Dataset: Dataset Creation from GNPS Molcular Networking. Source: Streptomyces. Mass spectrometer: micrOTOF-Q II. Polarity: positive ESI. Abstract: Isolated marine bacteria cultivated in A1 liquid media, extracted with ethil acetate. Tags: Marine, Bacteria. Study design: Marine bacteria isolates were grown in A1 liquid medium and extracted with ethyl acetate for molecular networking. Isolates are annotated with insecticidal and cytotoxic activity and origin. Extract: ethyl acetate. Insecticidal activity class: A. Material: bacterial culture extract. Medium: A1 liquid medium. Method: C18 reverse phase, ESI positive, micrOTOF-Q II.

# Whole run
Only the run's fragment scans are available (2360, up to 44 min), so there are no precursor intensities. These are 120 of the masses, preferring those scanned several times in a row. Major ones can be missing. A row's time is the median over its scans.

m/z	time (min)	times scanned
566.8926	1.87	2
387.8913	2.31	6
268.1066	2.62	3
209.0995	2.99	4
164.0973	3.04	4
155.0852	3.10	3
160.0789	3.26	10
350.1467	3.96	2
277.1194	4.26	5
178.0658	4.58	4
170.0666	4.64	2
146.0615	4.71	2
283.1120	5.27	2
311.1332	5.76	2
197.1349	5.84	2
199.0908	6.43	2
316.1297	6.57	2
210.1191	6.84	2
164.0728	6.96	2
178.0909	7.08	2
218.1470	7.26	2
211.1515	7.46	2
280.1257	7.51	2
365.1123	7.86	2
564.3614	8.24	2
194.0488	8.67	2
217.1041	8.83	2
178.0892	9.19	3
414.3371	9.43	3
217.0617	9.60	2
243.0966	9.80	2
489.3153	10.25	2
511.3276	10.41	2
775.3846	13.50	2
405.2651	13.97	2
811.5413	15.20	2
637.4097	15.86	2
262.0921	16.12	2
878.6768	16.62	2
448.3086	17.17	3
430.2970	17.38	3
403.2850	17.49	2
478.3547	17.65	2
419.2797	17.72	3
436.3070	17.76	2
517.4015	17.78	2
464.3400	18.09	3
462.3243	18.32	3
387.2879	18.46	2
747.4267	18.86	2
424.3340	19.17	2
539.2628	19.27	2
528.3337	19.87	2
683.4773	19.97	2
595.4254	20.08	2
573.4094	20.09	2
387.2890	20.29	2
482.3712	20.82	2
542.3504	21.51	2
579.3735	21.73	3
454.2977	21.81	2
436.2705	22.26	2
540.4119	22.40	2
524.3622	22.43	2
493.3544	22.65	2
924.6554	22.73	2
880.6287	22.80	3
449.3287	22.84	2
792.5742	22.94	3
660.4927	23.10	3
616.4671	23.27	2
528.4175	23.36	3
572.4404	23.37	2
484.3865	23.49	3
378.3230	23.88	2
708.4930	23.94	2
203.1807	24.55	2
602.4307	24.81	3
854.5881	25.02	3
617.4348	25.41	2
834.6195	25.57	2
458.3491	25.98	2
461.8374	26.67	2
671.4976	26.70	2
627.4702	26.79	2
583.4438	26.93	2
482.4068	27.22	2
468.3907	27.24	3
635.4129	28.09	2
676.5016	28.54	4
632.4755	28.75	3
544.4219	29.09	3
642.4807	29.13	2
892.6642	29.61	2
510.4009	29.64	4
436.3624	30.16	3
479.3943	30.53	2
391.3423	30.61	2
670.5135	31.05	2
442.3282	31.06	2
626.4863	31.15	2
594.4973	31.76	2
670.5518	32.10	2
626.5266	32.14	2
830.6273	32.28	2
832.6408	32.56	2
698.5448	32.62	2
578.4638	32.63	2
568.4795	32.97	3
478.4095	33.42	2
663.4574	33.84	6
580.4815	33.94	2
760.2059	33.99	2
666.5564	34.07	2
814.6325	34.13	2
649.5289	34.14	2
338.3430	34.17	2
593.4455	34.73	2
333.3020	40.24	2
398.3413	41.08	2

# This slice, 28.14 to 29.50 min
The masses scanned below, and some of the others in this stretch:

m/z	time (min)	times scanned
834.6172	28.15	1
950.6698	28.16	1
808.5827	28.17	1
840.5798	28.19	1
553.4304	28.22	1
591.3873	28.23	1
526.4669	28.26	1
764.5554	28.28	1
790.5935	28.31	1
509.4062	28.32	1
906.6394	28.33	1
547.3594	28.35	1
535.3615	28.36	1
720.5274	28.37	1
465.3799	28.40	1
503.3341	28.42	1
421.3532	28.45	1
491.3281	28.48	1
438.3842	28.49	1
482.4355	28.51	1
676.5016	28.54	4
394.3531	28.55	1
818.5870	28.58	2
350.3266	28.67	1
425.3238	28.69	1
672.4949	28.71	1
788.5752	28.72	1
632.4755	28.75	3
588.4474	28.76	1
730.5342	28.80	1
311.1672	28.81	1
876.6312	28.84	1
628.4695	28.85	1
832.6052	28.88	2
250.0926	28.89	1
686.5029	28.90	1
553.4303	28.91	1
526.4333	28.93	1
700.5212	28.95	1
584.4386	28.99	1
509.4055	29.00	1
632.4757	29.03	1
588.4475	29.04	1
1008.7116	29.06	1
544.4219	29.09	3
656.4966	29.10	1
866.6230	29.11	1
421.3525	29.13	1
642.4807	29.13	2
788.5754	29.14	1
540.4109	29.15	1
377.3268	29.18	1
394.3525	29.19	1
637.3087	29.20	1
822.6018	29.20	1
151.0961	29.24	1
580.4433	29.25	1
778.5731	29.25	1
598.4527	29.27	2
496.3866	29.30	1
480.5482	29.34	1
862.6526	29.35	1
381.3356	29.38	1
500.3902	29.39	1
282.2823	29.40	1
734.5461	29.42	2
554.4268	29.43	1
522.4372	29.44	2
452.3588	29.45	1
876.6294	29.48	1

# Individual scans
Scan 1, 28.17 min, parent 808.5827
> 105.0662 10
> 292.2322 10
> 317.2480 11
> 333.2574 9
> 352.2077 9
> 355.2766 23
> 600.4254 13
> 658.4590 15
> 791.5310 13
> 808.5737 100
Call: Unassigned.

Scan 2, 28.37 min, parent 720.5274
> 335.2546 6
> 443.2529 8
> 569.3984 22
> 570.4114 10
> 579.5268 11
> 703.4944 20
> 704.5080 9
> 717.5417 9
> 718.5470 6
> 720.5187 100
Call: Precursor loses NH3 to 703.4944.

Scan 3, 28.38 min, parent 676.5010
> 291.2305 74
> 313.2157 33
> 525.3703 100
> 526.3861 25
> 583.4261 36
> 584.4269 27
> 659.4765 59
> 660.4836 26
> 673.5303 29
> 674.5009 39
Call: Tentative composition C36H70NO10+. A better scan would help confirm this.
Peak formulas, by exact mass:
659.4765: C36H67O10+ (loss of NH3)
313.2157: C21H29O2+
291.2305: C19H31O2+

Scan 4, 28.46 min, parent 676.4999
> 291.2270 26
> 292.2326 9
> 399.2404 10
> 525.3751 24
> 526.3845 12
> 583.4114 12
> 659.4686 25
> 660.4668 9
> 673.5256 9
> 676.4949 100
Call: Tentative composition C36H70NO10+.

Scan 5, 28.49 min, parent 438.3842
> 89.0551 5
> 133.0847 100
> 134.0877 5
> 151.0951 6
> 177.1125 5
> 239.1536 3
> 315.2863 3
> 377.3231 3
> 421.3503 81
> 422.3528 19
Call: C23H52NO6+; most likely C23H48O6 as [M+NH4]+. No structure assigned. Likely class: Organooxygen compounds.
Peak formulas, by exact mass:
421.3503: C23H49O6+ (loss of NH3)
151.0951: C6H15O4+
Chance of each structure for C23H48O6 [M+NH4]+:
0.20 2-[2-[2-[2-(2-tridecoxyethoxy)ethoxy]ethoxy]ethoxy]ethanol, CCCCCCCCCCCCCOCCOCCOCCOCCOCCO
0.03 CCCCCCCCCCC(C)COCCOCCOCCOCCOCCO (in silico)
0.77 none of these

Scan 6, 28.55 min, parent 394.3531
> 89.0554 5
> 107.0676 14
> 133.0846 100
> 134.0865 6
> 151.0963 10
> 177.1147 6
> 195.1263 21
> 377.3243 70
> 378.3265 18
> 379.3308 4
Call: C21H48NO5+; most likely C21H44O5 as [M+NH4]+. No structure assigned. Likely class: Organooxygen compounds.
Peak formulas, by exact mass:
377.3243: C21H45O5+ (loss of NH3)
151.0963: C6H15O4+
Chance of each structure for C21H44O5 [M+NH4]+:
0.24 2-[2-[2-(2-tridecoxyethoxy)ethoxy]ethoxy]ethanol, CCCCCCCCCCCCCOCCOCCOCCOCCO
0.10 2-[2-[2-[2-(11-methyldodecoxy)ethoxy]ethoxy]ethoxy]ethanol, CC(C)CCCCCCCCCCOCCOCCOCCOCCO
0.03 CCCCCCCCCC(C)CCOCCOCCOCCOCCO (in silico)
0.63 none of these

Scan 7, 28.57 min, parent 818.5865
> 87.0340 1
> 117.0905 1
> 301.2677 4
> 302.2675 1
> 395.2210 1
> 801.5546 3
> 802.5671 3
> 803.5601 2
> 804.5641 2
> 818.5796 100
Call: Precursor loses NH3 to 801.5546.

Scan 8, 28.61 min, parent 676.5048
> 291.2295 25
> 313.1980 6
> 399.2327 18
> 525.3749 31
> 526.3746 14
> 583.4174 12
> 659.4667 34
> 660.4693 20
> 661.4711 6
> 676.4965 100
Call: Tentative composition C36H70NO10+.
Peak formulas, by exact mass:
676.4965: C36H70NO10+ (precursor)
660.4693: C35H66NO10+ (loss of CH4)
659.4667: C36H67O10+ (loss of NH3)
583.4174: C33H59O8+
313.1980: C17H29O5+
291.2295: C19H31O2+

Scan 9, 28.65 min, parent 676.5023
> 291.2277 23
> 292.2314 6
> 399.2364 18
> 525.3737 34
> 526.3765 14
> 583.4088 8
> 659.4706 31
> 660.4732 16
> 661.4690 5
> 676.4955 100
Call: C36H70NO10+; most likely C36H66O10 as [M+NH4]+. No structure assigned.

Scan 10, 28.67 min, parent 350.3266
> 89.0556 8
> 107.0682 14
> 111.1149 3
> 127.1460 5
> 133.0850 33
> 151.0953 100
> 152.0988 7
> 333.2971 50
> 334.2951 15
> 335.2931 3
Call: C19H44NO4+; most likely C19H40O4 as [M+NH4]+. No structure assigned.
Peak formulas, by exact mass:
334.2951: C18H40NO4+ (loss of CH4)
333.2971: C19H41O4+ (loss of NH3)
151.0953: C6H15O4+
127.1460: C9H19+
107.0682: C4H11O3+
Chance of each structure for C19H40O4 [M+NH4]+:
0.10 2-[2-(2-tridecoxyethoxy)ethoxy]ethanol, CCCCCCCCCCCCCOCCOCCOCCO
0.04 2-[2-[2-(11-methyldodecoxy)ethoxy]ethoxy]ethanol, CC(C)CCCCCCCCCCOCCOCCOCCO
0.86 none of these

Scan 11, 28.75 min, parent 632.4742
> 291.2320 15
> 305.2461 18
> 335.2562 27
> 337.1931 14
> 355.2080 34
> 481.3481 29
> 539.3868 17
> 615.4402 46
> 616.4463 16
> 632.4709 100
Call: Tentative composition C34H66NO9+.
Peak formulas, by exact mass:
632.4709: C34H66NO9+ (precursor)
615.4402: C34H63O9+ (loss of NH3)
539.3868: C31H55O7+
335.2562: C21H35O3+
305.2461: C20H33O2+
291.2320: C19H31O2+

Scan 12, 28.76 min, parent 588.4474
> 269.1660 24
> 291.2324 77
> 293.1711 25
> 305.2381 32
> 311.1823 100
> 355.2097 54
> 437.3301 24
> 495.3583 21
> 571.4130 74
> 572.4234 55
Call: Tentative composition C32H62NO8+.
Peak formulas, by exact mass:
571.4130: C32H59O8+ (loss of NH3)
311.1823: C17H27O5+
293.1711: C17H25O4+
291.2324: C19H31O2+

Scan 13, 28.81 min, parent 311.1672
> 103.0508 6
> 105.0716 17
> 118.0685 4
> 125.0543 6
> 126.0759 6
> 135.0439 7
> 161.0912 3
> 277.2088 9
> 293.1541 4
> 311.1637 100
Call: Precursor loses H2O to 293.1541.

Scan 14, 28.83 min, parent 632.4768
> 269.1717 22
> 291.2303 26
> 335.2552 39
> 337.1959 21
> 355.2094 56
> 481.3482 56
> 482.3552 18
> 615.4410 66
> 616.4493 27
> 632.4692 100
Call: Tentative composition C34H66NO9+.
Peak formulas, by exact mass:
632.4692: C34H66NO9+ (precursor)
615.4410: C34H63O9+ (loss of NH3)
335.2552: C21H35O3+
291.2303: C19H31O2+
269.1717: C15H25O4+

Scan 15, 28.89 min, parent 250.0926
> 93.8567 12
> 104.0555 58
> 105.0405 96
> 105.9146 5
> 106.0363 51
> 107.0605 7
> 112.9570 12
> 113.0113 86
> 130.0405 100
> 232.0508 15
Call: Not annotated.

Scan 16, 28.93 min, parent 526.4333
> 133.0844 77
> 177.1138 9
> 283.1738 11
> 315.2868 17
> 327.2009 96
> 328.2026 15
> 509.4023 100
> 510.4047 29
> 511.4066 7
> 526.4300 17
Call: C27H60NO8+; most likely C27H56O8 as [M+NH4]+. No structure assigned. Likely class: Organooxygen compounds.
Peak formulas, by exact mass:
526.4300: C27H60NO8+ (precursor)
509.4023: C27H57O8+ (loss of NH3)
327.2009: C14H31O8+
283.1738: C12H27O7+
Chance of each structure for C27H56O8 [M+NH4]+:
0.23 CCCCCCCCCCCCCOCCOCCOCCOCCOCCOCCOCCO
0.16 CC(C)CCCCCCCCCCOCCOCCOCCOCCOCCOCCOCCO
0.61 none of these

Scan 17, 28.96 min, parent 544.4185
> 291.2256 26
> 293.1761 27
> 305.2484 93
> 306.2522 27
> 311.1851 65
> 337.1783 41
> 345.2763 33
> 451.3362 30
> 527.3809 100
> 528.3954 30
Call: Tentative composition C30H58NO7+. A better scan would help confirm this. Much of the strong signal is not assigned to this ion.

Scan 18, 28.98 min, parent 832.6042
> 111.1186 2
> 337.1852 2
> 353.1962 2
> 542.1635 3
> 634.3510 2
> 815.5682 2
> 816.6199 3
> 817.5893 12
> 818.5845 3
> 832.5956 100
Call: Precursor loses NH3 to 815.5682.

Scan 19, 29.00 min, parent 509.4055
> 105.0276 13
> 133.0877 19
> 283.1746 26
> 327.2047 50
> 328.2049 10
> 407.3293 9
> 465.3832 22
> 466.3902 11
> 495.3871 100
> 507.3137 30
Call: Comes out with scan 16, and together they fit one molecule, C27H56O8, as [M+NH4]+ there and [M+H]+ here. That would make the ion C27H57O8+.

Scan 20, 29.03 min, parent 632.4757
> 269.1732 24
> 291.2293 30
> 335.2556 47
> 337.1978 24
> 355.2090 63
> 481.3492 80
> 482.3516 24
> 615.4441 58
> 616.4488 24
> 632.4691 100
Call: Tentative composition C34H66NO9+.
Peak formulas, by exact mass:
632.4691: C34H66NO9+ (precursor)
615.4441: C34H63O9+ (loss of NH3)
337.1978: C19H29O5+
335.2556: C21H35O3+
291.2293: C19H31O2+
269.1732: C15H25O4+

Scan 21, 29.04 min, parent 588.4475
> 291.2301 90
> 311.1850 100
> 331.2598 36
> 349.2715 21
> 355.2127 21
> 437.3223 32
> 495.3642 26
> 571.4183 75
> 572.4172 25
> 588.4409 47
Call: Tentative composition C32H62NO8+.
Peak formulas, by exact mass:
588.4409: C32H62NO8+ (precursor)
572.4172: C31H58NO8+ (loss of CH4)
571.4183: C32H59O8+ (loss of NH3)
495.3642: C29H51O6+
311.1850: C17H27O5+
291.2301: C19H31O2+

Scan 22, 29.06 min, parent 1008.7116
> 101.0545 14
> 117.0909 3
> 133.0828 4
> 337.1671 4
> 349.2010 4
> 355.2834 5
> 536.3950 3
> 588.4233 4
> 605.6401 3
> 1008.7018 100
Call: No annotation.

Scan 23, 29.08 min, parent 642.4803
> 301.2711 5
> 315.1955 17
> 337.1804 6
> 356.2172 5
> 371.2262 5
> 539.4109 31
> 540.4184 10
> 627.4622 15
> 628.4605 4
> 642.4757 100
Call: Tentative formulas, best first: C39H64NO6+, score 0.14.

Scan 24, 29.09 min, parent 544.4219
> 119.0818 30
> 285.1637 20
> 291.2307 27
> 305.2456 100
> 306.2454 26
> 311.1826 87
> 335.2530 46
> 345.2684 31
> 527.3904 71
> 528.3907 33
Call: Tentative composition C30H58NO7+. Much of the strong signal is not assigned to this ion.

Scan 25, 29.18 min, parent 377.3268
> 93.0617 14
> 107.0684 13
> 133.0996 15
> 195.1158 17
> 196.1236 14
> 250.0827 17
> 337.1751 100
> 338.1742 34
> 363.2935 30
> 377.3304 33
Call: Composition C21H45O5+; not identified further. This ion alone may not settle the call. Much of the strong signal is not assigned to this ion.

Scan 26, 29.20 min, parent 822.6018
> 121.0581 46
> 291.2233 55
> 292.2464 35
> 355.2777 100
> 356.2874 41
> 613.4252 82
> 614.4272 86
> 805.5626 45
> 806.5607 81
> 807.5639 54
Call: Precursor loses NH3 to 805.5626.

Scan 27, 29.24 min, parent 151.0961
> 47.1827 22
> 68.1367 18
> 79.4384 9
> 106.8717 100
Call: Tentative composition C6H15O4+. May be an in-source fragment. Much of the strong signal is not assigned to this ion.

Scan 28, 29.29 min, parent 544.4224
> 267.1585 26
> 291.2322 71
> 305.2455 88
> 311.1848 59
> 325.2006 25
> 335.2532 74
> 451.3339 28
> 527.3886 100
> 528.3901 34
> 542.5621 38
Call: Tentative composition C30H58NO7+. Much of the strong signal is not assigned to this ion.

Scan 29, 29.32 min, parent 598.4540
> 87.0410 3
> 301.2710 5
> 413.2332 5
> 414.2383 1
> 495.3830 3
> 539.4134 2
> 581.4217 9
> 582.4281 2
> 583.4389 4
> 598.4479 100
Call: Precursor loses NH3 to 581.4217.

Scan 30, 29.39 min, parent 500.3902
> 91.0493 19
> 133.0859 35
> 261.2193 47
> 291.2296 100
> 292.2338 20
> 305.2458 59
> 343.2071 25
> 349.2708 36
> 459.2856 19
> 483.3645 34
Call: Tentative formulas, best first: C27H54N3O3S+, score 0.30.

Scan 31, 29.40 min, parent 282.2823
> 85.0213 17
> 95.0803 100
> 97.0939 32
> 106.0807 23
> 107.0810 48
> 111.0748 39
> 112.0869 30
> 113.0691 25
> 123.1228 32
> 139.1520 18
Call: Tentative composition C18H36NO+. A better scan would help confirm this. Much of the strong signal is not assigned to this ion.

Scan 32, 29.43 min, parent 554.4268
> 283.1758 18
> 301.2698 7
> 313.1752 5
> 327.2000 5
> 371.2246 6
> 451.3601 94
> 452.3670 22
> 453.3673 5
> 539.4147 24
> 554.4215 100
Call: Tentative formulas, best first: C28H60NO9+, score 0.29.

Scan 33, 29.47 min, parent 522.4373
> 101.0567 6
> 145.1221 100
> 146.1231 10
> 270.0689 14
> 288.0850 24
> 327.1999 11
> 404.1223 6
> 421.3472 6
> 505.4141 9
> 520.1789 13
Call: Tentative formulas, best first: C28H60NO7+, score 0.24.

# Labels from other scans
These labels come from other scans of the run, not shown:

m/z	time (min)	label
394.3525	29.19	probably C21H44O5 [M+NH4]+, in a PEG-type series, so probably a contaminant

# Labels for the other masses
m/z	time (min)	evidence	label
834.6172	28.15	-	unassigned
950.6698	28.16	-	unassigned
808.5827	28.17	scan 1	unassigned
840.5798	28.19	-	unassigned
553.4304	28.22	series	probably an ethoxylated polymer, in a series with steps of C2H4O
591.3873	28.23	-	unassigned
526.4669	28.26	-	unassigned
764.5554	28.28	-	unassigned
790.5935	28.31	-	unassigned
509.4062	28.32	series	probably an ethoxylated polymer, in a series with steps of C2H4O
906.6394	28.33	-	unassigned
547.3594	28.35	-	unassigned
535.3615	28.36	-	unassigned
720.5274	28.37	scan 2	unassigned
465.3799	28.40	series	probably an ethoxylated polymer, in a series with steps of C2H4O
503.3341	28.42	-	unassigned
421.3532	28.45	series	probably an ethoxylated polymer, in a series with steps of C2H4O
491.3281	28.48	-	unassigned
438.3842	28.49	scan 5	probably C23H48O6 [M+NH4]+
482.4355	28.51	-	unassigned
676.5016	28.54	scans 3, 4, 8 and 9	probably C36H66O10 [M+NH4]+, in a PEG-type series, so probably a contaminant
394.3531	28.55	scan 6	probably C21H44O5 [M+NH4]+, in a PEG-type series, so probably a contaminant
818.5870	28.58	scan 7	unassigned
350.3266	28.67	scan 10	probably C19H40O4 [M+NH4]+, in a PEG-type series, so probably a contaminant
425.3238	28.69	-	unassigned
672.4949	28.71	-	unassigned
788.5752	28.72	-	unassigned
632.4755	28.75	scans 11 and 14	tentatively C34H66NO9+, in a PEG-type series, so probably a contaminant
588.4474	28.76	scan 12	tentatively C32H62NO8+, in a PEG-type series, so probably a contaminant
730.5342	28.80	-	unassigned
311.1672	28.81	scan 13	unassigned
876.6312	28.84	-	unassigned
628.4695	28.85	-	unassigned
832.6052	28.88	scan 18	unassigned
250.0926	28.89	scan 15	unassigned
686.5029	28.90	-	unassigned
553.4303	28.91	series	probably an ethoxylated polymer, in a series with steps of C2H4O
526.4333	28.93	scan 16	probably C27H56O8 [M+NH4]+
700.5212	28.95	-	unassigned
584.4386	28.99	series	probably an ethoxylated polymer, in a series with steps of C2H4O
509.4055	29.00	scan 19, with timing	probably [M+H]+ of the molecule that gives 526.4333 (C27H56O8)
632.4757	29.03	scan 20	tentatively C34H66NO9+, in a PEG-type series, so probably a contaminant
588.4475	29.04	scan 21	tentatively C32H62NO8+, in a PEG-type series, so probably a contaminant
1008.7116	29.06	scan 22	unassigned
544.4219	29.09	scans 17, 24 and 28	tentatively C30H58NO7+ (the spectrum may be mixed), in a PEG-type series, so probably a contaminant
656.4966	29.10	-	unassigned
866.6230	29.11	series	probably an ethoxylated polymer, in a series with steps of C2H4O
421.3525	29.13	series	probably an ethoxylated polymer, in a series with steps of C2H4O
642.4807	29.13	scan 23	unassigned
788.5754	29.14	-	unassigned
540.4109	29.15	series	probably an ethoxylated polymer, in a series with steps of C2H4O
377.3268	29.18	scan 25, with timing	probably [M+H]+ of the molecule that gives 394.3525 (C21H44O5), in a PEG-type series, so probably a contaminant
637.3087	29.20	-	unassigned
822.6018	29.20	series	probably an ethoxylated polymer, in a series with steps of C2H4O
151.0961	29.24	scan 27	tentatively C6H15O4+ (the spectrum may be mixed)
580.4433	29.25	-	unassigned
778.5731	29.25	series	probably an ethoxylated polymer, in a series with steps of C2H4O
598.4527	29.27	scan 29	unassigned
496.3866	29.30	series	probably an ethoxylated polymer, in a series with steps of C2H4O
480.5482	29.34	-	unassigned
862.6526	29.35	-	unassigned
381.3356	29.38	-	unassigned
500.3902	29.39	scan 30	unassigned
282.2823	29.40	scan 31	tentatively C18H36NO+ (the spectrum may be mixed)
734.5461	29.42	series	probably an ethoxylated polymer, in a series with steps of C2H4O
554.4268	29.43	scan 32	unassigned
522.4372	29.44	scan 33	unassigned
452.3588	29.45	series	probably an ethoxylated polymer, in a series with steps of C2H4O
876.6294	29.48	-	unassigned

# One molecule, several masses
- At 28.93 min, 2 masses probably come from one molecule, C27H56O8: 526.4333 [M+NH4]+ and 509.4055 [M+H]+.
- At 29.19 min, 2 masses probably come from one molecule, C21H44O5, in a PEG-type series, so probably a contaminant: 394.3525 [M+NH4]+ and 377.3268 [M+H]+.